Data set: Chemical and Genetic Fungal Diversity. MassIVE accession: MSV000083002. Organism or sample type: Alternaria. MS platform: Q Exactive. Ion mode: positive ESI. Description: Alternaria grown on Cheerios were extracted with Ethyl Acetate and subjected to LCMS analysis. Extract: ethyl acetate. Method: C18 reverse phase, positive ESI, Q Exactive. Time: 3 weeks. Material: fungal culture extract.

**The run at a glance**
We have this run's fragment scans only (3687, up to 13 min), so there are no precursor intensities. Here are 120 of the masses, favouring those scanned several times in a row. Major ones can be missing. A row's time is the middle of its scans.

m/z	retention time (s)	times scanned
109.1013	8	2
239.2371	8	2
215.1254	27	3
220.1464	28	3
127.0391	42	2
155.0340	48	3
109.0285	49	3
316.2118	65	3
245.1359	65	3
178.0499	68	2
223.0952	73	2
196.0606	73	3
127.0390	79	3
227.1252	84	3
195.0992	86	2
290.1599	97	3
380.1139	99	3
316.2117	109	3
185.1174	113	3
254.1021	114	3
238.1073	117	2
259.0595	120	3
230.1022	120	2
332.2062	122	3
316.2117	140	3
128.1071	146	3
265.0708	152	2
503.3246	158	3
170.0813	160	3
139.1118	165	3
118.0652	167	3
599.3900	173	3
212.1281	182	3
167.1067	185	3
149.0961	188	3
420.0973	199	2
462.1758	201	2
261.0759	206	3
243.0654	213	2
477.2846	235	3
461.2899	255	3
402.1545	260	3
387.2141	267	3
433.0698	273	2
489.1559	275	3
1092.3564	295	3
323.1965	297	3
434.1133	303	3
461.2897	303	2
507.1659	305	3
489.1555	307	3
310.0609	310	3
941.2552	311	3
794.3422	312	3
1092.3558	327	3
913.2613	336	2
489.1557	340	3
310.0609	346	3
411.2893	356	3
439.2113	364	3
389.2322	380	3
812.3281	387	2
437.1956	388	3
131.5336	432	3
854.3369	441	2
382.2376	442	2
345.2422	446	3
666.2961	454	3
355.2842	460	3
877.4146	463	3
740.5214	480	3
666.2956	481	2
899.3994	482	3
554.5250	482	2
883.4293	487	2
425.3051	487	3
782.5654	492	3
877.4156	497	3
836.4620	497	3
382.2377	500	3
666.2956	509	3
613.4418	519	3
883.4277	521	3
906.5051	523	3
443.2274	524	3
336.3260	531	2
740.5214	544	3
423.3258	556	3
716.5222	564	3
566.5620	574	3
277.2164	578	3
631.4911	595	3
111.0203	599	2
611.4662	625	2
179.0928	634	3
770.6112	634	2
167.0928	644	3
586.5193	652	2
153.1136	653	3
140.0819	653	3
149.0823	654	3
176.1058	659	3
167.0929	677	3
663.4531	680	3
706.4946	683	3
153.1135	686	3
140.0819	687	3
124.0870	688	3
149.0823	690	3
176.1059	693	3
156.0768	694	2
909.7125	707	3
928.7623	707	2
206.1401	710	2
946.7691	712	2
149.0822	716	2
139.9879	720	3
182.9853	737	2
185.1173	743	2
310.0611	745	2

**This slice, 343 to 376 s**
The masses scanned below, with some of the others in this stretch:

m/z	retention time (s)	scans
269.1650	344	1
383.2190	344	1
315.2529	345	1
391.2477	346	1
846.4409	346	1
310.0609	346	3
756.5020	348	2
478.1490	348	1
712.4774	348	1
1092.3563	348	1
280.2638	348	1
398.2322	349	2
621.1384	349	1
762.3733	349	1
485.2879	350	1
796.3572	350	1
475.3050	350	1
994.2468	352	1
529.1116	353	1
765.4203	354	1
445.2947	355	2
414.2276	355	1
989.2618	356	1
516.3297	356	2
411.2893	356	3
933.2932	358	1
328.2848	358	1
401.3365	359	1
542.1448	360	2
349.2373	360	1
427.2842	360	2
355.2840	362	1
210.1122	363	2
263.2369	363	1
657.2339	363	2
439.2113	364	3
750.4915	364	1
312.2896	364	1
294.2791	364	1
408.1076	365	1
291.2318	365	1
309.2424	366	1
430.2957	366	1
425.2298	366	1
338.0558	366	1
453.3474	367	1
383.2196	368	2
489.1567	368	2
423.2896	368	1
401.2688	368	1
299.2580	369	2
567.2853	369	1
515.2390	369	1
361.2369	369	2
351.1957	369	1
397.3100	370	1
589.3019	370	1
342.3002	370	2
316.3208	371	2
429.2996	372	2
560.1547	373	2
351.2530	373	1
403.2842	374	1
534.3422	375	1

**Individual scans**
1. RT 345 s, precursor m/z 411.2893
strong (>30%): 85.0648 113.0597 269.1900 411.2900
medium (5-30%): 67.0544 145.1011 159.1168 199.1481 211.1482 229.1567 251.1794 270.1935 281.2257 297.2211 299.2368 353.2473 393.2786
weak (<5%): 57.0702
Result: Ion formula C27H39O3+; adduct and structure open. Likely class: Steroids and steroid derivatives.
Peak assignments:
- 57.0702: C4H9+
- 67.0544: C5H7+
- 85.0648: C5H9O+
- 113.0597: C6H9O2+
- 145.1011: C11H13+
- 159.1168: C12H15+
- 199.1481: C15H19+
- 211.1482: C16H19+
- 251.1794: C19H23+
- 269.1900: C19H25O+
- 281.2257: C21H29+
- 297.2211: C21H29O+
- 299.2368: C21H31O+
- 353.2473: C24H33O2+ loss of C3H6O
- 393.2786: C27H37O2+ loss of H2O
- 411.2900: precursor

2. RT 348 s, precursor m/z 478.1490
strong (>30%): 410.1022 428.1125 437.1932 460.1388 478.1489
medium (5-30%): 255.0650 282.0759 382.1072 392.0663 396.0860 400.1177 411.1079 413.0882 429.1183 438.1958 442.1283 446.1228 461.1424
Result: Ion C26H24NO8+, likely [M+H]+ of C26H23NO8; structure open.
Peak assignments:
- 255.0650: C15H11O4+
- 282.0759: C16H12NO4+
- 382.1072: C24H16NO4+
- 396.0860: C24H14NO5+
- 400.1177: C24H18NO5+ loss of C2H6O3
- 410.1022: C25H16NO5+
- 428.1125: C25H18NO6+
- 442.1283: C26H20NO6+ loss of 2 H2O
- 446.1228: C25H20NO7+ loss of CH4O
- 460.1388: C26H22NO7+ loss of H2O
- 478.1489: precursor

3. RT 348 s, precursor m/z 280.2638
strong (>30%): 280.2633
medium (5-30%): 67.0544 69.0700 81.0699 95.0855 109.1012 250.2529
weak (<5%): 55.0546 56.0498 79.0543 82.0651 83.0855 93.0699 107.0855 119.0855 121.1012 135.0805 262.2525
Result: Ion formula C18H34NO+; adduct and structure open.
Peak assignments:
- 55.0546: C4H7+
- 56.0498: C3H6N+
- 67.0544: C5H7+
- 69.0700: C5H9+
- 79.0543: C6H7+
- 81.0699: C6H9+
- 82.0651: C5H8N+
- 83.0855: C6H11+
- 93.0699: C7H9+
- 95.0855: C7H11+
- 107.0855: C8H11+
- 109.1012: C8H13+
- 119.0855: C9H11+
- 121.1012: C9H13+
- 135.0805: C9H11O+
- 250.2529: C17H32N+ loss of CH2O
- 262.2525: C18H32N+ loss of H2O
- 280.2633: precursor

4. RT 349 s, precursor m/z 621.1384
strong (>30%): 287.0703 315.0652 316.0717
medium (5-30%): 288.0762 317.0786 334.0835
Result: Candidate ion formulas, none certain: C21H30N2NaO18+, score 0.08.

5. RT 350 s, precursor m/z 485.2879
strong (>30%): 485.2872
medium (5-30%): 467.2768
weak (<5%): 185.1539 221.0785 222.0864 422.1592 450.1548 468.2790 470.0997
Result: Ion C27H42NaO6+, likely [M+Na]+ of C27H42O6; structure open.
Structure candidates for C27H42O6 [M+Na]+, most likely first:
- 3-dehydroecdysone, CC(C(O)CCC(C)(C)O)C1CCC2(O)C3=CC(=O)C4CC(=O)C(O)CC4(C)C3CCC12C: 0.15
- Podecdysone B, CC(C)(O)CCC(O)C(C)(O)C1CC=C2C3=C(CCC21C)C1(C)CC(O)C(O)CC1C(=O)C3: 0.07
- shidasterone, CC1(C)CCC(C(C)(O)C2CCC3(O)C4=CC(=O)C5CC(O)C(O)CC5(C)C4CCC23C)O1: 0.06
- none of these: 0.72
Peak assignments:
- 185.1539: C11H21O2+
- 221.0785: C10H14NaO4+
- 467.2768: C27H40NaO5+ loss of H2O
- 485.2872: precursor

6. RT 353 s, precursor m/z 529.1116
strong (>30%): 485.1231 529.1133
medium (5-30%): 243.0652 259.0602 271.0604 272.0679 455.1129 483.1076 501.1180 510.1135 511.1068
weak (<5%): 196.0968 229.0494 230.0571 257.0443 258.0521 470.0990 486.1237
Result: Ion C29H21O10+, likely [M+H]+ of C29H20O10; structure open.
Peak assignments:
- 229.0494: C13H9O4+
- 243.0652: C14H11O4+
- 257.0443: C14H9O5+
- 258.0521: C14H10O5+•
- 259.0602: C14H11O5+
- 271.0604: C15H11O5+
- 272.0679: C15H12O5+•
- 455.1129: C27H19O7+ loss of C2H2O3
- 470.0990: C27H18O8+•
- 483.1076: C28H19O8+ loss of CH2O2
- 485.1231: C28H21O8+ loss of CO2
- 501.1180: C28H21O9+ loss of CO
- 529.1133: precursor

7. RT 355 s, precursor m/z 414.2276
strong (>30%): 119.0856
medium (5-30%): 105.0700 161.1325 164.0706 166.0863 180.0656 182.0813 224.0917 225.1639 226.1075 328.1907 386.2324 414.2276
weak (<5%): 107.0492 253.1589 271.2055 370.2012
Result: Ion formula C24H32NO5+; adduct and structure open.
Peak assignments:
- 105.0700: C8H9+
- 107.0492: C7H7O+
- 119.0856: C9H11+
- 161.1325: C12H17+
- 164.0706: C9H10NO2+
- 166.0863: C9H12NO2+
- 180.0656: C9H10NO3+
- 182.0813: C9H12NO3+
- 224.0917: C11H14NO4+
- 225.1639: C17H21+
- 226.1075: C11H16NO4+
- 253.1589: C18H21O+
- 271.2055: C19H27O+
- 328.1907: C20H26NO3+ loss of C4H6O2
- 370.2012: C22H28NO4+ loss of C2H4O
- 386.2324: C23H32NO4+ loss of CO
- 414.2276: precursor

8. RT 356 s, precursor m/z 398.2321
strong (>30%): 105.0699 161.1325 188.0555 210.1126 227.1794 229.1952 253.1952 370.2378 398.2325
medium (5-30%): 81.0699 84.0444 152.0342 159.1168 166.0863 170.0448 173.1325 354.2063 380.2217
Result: Ion C24H32NO4+, likely [M+H]+ of C24H31NO4; structure open.
Structure candidates for C24H31NO4 [M+H]+, most likely first:
- Altercrasin E, CC=CC1C=C2C=CC3CC(C)CCC3C2(C)C(=O)C12C(=O)NC(C(C)O)C2=O: 0.10
- CC=CC=CC1C=CC2CC(C)C=CC2C1(C)C(O)=C1C(=O)NC(C(C)O)C1=O (in silico): 0.10
- none of these: 0.80
Peak assignments:
- 81.0699: C6H9+
- 84.0444: C4H6NO+
- 105.0699: C8H9+
- 152.0342: C7H6NO3+
- 159.1168: C12H15+
- 161.1325: C12H17+
- 166.0863: C9H12NO2+
- 170.0448: C7H8NO4+
- 173.1325: C13H17+
- 210.1126: C11H16NO3+
- 227.1794: C17H23+
- 229.1952: C17H25+
- 253.1952: C19H25+
- 354.2063: C22H28NO3+ loss of C2H4O
- 370.2378: C23H32NO3+ loss of CO
- 380.2217: C24H30NO3+ loss of H2O
- 398.2325: precursor

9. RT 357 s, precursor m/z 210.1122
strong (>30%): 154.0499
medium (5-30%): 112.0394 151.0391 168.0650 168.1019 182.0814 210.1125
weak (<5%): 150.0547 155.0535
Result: Ion formula C11H16NO3+; adduct and structure open.
Peak assignments:
- 112.0394: C5H6NO2+ loss of C6H10O
- 150.0547: C8H8NO2+ loss of C3H8O
- 151.0391: C8H7O3+ loss of C3H9N
- 154.0499: C7H8NO3+ loss of C4H8
- 168.0650: C8H10NO3+ loss of C3H6
- 168.1019: C9H14NO2+ loss of C2H2O
- 182.0814: C9H12NO3+ loss of C2H4
- 210.1125: precursor

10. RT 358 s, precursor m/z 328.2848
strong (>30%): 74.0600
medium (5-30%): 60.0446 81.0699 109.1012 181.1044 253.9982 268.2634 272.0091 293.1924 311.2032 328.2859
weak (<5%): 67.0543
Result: Ion formula C19H38NO3+; adduct and structure open.
Peak assignments:
- 60.0446: C2H6NO+
- 67.0543: C5H7+
- 74.0600: C3H8NO+
- 81.0699: C6H9+
- 109.1012: C8H13+
- 268.2634: C17H34NO+ loss of C2H4O2
- 328.2859: precursor

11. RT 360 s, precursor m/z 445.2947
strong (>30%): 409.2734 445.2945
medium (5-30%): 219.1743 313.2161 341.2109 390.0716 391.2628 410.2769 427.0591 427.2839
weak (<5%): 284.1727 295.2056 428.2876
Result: Ion formula C27H41O5+; adduct and structure open.
Peak assignments:
- 219.1743: C15H23O+
- 295.2056: C21H27O+
- 313.2161: C21H29O2+
- 341.2109: C22H29O3+
- 391.2628: C27H35O2+ loss of 3 H2O
- 409.2734: C27H37O3+ loss of 2 H2O
- 427.2839: C27H39O4+ loss of H2O
- 445.2945: precursor

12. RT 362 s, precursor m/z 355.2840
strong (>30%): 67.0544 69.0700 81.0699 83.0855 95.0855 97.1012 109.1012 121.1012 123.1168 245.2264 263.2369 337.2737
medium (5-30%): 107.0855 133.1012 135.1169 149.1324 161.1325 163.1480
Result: Ion formula C21H39O4+; adduct and structure open.
Peak assignments:
- 67.0544: C5H7+
- 69.0700: C5H9+
- 81.0699: C6H9+
- 83.0855: C6H11+
- 95.0855: C7H11+
- 97.1012: C7H13+
- 107.0855: C8H11+
- 109.1012: C8H13+
- 121.1012: C9H13+
- 123.1168: C9H15+
- 133.1012: C10H13+
- 135.1169: C10H15+
- 149.1324: C11H17+
- 161.1325: C12H17+
- 163.1480: C12H19+
- 245.2264: C18H29+
- 263.2369: C18H31O+ loss of C3H8O3
- 337.2737: C21H37O3+ loss of H2O

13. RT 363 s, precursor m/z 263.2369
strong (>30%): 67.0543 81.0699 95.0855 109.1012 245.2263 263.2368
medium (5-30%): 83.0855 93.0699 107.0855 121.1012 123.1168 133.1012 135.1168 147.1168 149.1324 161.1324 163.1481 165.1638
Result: Ion formula C18H31O+; adduct and structure open. Likely class: Fatty Acyls.
Peak assignments:
- 67.0543: C5H7+
- 81.0699: C6H9+
- 83.0855: C6H11+
- 93.0699: C7H9+
- 95.0855: C7H11+
- 107.0855: C8H11+
- 109.1012: C8H13+
- 121.1012: C9H13+
- 123.1168: C9H15+
- 133.1012: C10H13+
- 135.1168: C10H15+
- 147.1168: C11H15+
- 149.1324: C11H17+
- 161.1324: C12H17+
- 163.1481: C12H19+
- 165.1638: C12H21+ loss of C6H10O
- 245.2263: C18H29+ loss of H2O
- 263.2368: precursor

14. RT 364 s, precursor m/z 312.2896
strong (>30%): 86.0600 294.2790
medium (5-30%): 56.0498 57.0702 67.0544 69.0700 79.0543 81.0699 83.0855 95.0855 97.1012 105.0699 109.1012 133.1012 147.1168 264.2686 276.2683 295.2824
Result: Tentatively the lipid SPB 19:2;O2 (C19H37NO2, [M+H]+).
Peak assignments:
- 56.0498: C3H6N+
- 57.0702: C4H9+
- 67.0544: C5H7+
- 69.0700: C5H9+
- 79.0543: C6H7+
- 81.0699: C6H9+
- 83.0855: C6H11+
- 86.0600: C4H8NO+
- 95.0855: C7H11+
- 97.1012: C7H13+
- 105.0699: C8H9+
- 109.1012: C8H13+
- 133.1012: C10H13+
- 147.1168: C11H15+
- 264.2686: C18H34N+ loss of CH4O2
- 276.2683: C19H34N+ loss of 2 H2O
- 294.2790: C19H36NO+ loss of H2O

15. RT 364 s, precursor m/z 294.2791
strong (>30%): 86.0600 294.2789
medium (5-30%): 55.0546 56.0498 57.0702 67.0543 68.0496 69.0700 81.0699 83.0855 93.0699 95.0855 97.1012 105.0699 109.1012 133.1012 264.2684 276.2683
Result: Elutes with scan 14, and together they fit one molecule, C19H37NO2, as [M+H]+ there and [M+H-H2O]+ here. That would make the ion C19H36NO+.
Peak assignments:
- 55.0546: C4H7+
- 56.0498: C3H6N+
- 57.0702: C4H9+
- 67.0543: C5H7+
- 68.0496: C4H6N+
- 69.0700: C5H9+
- 81.0699: C6H9+
- 83.0855: C6H11+
- 86.0600: C4H8NO+
- 93.0699: C7H9+
- 95.0855: C7H11+
- 97.1012: C7H13+
- 105.0699: C8H9+
- 109.1012: C8H13+
- 133.1012: C10H13+
- 264.2684: C18H34N+ loss of CH2O
- 276.2683: C19H34N+ loss of H2O
- 294.2789: precursor

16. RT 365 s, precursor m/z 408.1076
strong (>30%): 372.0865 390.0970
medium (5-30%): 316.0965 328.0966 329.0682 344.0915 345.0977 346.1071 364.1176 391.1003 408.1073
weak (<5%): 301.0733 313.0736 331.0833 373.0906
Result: Ion C22H18NO7+, likely [M+H]+ of C22H17NO7; structure open.
Peak assignments:
- 316.0965: C20H14NO3+ loss of C2H4O4
- 328.0966: C21H14NO3+ loss of CH4O4
- 344.0915: C21H14NO4+ loss of CH2O2 + H2O
- 346.1071: C21H16NO4+ loss of CH2O3
- 364.1176: C21H18NO5+ loss of CO2
- 372.0865: C22H14NO5+ loss of 2 H2O
- 390.0970: C22H16NO6+ loss of H2O
- 408.1073: precursor

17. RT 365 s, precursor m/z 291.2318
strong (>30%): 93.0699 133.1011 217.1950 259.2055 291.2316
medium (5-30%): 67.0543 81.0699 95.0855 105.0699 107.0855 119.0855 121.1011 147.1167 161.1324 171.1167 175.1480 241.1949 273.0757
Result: Ion formula C19H31O2+; adduct and structure open.
Peak assignments:
- 67.0543: C5H7+
- 81.0699: C6H9+
- 93.0699: C7H9+
- 95.0855: C7H11+
- 105.0699: C8H9+
- 107.0855: C8H11+
- 119.0855: C9H11+
- 121.1011: C9H13+
- 133.1011: C10H13+
- 147.1167: C11H15+
- 161.1324: C12H17+
- 175.1480: C13H19+
- 217.1950: C16H25+ loss of C3H6O2
- 241.1949: C18H25+
- 259.2055: C18H27O+ loss of CH4O
- 291.2316: precursor

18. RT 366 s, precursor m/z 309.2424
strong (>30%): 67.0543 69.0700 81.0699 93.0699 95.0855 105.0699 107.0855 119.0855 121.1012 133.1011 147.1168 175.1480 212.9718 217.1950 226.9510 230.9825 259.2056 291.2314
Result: Ion formula C19H33O3+; adduct and structure open.
Peak assignments:
- 67.0543: C5H7+
- 69.0700: C5H9+
- 81.0699: C6H9+
- 93.0699: C7H9+
- 95.0855: C7H11+
- 105.0699: C8H9+
- 107.0855: C8H11+
- 119.0855: C9H11+
- 121.1012: C9H13+
- 133.1011: C10H13+
- 147.1168: C11H15+
- 175.1480: C13H19+
- 217.1950: C16H25+ loss of C3H8O3
- 259.2056: C18H27O+
- 291.2314: C19H31O2+ loss of H2O

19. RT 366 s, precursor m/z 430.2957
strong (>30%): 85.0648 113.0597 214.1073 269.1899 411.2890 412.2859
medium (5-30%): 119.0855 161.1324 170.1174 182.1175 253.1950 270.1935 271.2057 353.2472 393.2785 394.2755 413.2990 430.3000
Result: Ion formula probably C26H40NO4+.
Peak assignments:
- 85.0648: C5H9O+
- 113.0597: C6H9O2+
- 119.0855: C9H11+
- 161.1324: C12H17+
- 170.1174: C9H16NO2+
- 182.1175: C10H16NO2+
- 214.1073: C10H16NO4+
- 253.1950: C19H25+
- 269.1899: C19H25O+
- 271.2057: C19H27O+
- 353.2472: C24H33O2+ loss of C2H7NO2
- 394.2755: C26H36NO2+ loss of 2 H2O
- 412.2859: C26H38NO3+ loss of H2O
- 430.3000: precursor

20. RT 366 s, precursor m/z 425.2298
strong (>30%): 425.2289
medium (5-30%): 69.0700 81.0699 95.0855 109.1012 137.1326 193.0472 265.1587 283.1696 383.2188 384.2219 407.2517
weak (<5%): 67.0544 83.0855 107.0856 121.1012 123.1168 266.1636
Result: Ion formula probably C24H34NaO5+.
Peak assignments:
- 67.0544: C5H7+
- 69.0700: C5H9+
- 81.0699: C6H9+
- 83.0855: C6H11+
- 95.0855: C7H11+
- 107.0856: C8H11+
- 109.1012: C8H13+
- 121.1012: C9H13+
- 123.1168: C9H15+
- 137.1326: C10H17+
- 193.0472: C8H10NaO4+
- 265.1587: C19H21O+
- 283.1696: C19H23O2+
- 383.2188: C22H32NaO4+ loss of C2H2O
- 425.2289: precursor

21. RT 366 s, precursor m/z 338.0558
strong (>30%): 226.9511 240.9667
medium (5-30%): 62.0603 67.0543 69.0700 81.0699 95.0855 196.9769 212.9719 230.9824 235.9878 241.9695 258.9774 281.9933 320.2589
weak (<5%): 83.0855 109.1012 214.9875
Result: Likely inorganic or metal-containing ion.

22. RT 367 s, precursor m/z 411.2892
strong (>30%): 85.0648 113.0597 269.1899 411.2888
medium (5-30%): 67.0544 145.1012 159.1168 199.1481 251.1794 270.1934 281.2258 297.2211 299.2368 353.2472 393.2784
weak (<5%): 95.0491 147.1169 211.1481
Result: Ion formula C27H39O3+; adduct and structure open.
Peak assignments:
- 67.0544: C5H7+
- 85.0648: C5H9O+
- 95.0491: C6H7O+
- 113.0597: C6H9O2+
- 145.1012: C11H13+
- 147.1169: C11H15+
- 159.1168: C12H15+
- 199.1481: C15H19+
- 211.1481: C16H19+
- 251.1794: C19H23+
- 269.1899: C19H25O+
- 281.2258: C21H29+
- 297.2211: C21H29O+
- 299.2368: C21H31O+
- 353.2472: C24H33O2+ loss of C3H6O
- 393.2784: C27H37O2+ loss of H2O
- 411.2888: precursor

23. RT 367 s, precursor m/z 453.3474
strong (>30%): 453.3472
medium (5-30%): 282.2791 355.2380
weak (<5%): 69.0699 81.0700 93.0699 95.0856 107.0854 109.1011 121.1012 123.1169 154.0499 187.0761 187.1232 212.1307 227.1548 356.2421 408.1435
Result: Ion formula probably C29H45N2O2+.
Peak assignments:
- 69.0699: C5H9+
- 81.0700: C6H9+
- 93.0699: C7H9+
- 95.0856: C7H11+
- 107.0854: C8H11+
- 109.1011: C8H13+
- 121.1012: C9H13+
- 123.1169: C9H15+
- 187.0761: C12H11O2+
- 187.1232: C12H15N2+
- 212.1307: C14H16N2+•
- 227.1548: C15H19N2+
- 282.2791: C18H36NO+
- 355.2380: C22H31N2O2+ loss of C7H14
- 453.3472: precursor

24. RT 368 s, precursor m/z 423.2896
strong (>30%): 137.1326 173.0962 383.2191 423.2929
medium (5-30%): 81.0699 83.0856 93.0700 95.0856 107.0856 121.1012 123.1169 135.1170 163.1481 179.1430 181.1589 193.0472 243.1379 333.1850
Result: Ion formula probably C28H39O3+.
Peak assignments:
- 81.0699: C6H9+
- 83.0856: C6H11+
- 93.0700: C7H9+
- 95.0856: C7H11+
- 107.0856: C8H11+
- 121.1012: C9H13+
- 123.1169: C9H15+
- 135.1170: C10H15+
- 137.1326: C10H17+
- 163.1481: C12H19+
- 173.0962: C12H13O+
- 179.1430: C12H19O+
- 181.1589: C12H21O+
- 243.1379: C16H19O2+
- 423.2929: precursor

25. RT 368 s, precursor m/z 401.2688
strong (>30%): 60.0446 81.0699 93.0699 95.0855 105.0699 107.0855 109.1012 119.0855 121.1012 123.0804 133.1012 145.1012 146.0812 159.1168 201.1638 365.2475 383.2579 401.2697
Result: Ion formula C25H37O4+; adduct and structure open.
Peak assignments:
- 81.0699: C6H9+
- 93.0699: C7H9+
- 95.0855: C7H11+
- 105.0699: C8H9+
- 107.0855: C8H11+
- 109.1012: C8H13+
- 119.0855: C9H11+
- 121.1012: C9H13+
- 123.0804: C8H11O+
- 133.1012: C10H13+
- 145.1012: C11H13+
- 159.1168: C12H15+
- 201.1638: C15H21+
- 365.2475: C25H33O2+ loss of 2 H2O
- 383.2579: C25H35O3+ loss of H2O
- 401.2697: precursor

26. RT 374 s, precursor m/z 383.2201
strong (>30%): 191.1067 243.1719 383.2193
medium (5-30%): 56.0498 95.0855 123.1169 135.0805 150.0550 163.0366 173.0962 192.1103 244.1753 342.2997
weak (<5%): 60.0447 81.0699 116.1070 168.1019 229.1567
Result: Ion C22H32NaO4+, likely [M+Na]+ of C22H32O4; structure open. This scan alone may not settle the call.
Peak assignments:
- 81.0699: C6H9+
- 95.0855: C7H11+
- 123.1169: C9H15+
- 135.0805: C9H11O+
- 163.0366: C7H8NaO3+
- 173.0962: C12H13O+
- 191.1067: C12H15O2+
- 229.1567: C14H22NaO+
- 243.1719: C15H24NaO+
- 383.2193: precursor

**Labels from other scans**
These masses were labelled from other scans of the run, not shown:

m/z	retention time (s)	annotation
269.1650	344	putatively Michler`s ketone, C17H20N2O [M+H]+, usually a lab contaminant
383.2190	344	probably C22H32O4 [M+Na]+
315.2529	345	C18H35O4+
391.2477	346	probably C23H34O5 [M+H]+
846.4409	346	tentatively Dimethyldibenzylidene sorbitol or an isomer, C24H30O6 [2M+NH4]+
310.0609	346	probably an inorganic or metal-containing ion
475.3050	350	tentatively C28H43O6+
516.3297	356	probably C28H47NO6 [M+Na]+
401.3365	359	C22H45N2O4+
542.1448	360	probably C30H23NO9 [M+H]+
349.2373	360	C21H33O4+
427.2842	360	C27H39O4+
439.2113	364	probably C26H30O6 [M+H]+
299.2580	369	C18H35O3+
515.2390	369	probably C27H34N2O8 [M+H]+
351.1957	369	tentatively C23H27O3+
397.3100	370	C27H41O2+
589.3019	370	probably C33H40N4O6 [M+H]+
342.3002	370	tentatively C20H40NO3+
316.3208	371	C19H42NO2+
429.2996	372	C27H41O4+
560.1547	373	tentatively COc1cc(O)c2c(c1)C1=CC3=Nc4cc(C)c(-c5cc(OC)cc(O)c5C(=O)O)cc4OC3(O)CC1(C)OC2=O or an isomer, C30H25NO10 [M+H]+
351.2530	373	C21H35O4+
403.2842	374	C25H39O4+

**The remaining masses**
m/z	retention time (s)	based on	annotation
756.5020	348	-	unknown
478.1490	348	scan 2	probably C26H23NO8 [M+H]+
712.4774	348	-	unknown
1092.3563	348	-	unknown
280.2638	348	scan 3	C18H34NO+
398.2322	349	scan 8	probably C24H31NO4 [M+H]+
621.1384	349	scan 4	unknown
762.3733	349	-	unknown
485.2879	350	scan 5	probably C27H42O6 [M+Na]+
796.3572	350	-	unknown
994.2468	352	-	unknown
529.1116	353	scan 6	probably C29H20O10 [M+H]+
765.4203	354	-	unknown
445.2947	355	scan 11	C27H41O5+
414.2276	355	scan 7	C24H32NO5+
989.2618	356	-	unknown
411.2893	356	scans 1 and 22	C27H39O3+
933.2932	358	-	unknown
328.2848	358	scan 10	C19H38NO3+
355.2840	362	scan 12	C21H39O4+
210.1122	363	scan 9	C11H16NO3+
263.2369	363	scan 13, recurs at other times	C18H31O+ (perhaps background, or a peak's tail)
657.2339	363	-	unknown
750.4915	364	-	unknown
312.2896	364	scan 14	tentatively SPB 19:2;O2, C19H37NO2 [M+H]+
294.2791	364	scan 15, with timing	probably [M+H-H2O]+ of the molecule that gives 312.2896 (tentatively SPB 19:2;O2)
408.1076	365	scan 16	probably C22H17NO7 [M+H]+
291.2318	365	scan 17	C19H31O2+
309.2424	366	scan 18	C19H33O3+
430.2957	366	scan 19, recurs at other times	tentatively C26H40NO4+ (perhaps background, or a peak's tail)
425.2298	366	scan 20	tentatively C24H34NaO5+
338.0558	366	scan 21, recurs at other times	probably an inorganic or metal-containing ion (perhaps background, or a peak's tail)
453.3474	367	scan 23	tentatively C29H45N2O2+
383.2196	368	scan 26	probably C22H32O4 [M+Na]+
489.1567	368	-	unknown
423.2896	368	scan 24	tentatively C28H39O3+
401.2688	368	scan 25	C25H37O4+
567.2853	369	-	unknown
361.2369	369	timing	probably [M+H]+ of the molecule that gives 383.2196 (C22H32O4)
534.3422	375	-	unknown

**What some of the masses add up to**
- At 364 s, 2 masses probably come from one molecule, tentatively SPB 19:2;O2 (C19H37NO2): 312.2896 [M+H]+ and 294.2791 [M+H-H2O]+.
- At 368 s, 2 masses probably come from one molecule, C22H32O4: 383.2196 [M+Na]+ and 361.2369 [M+H]+.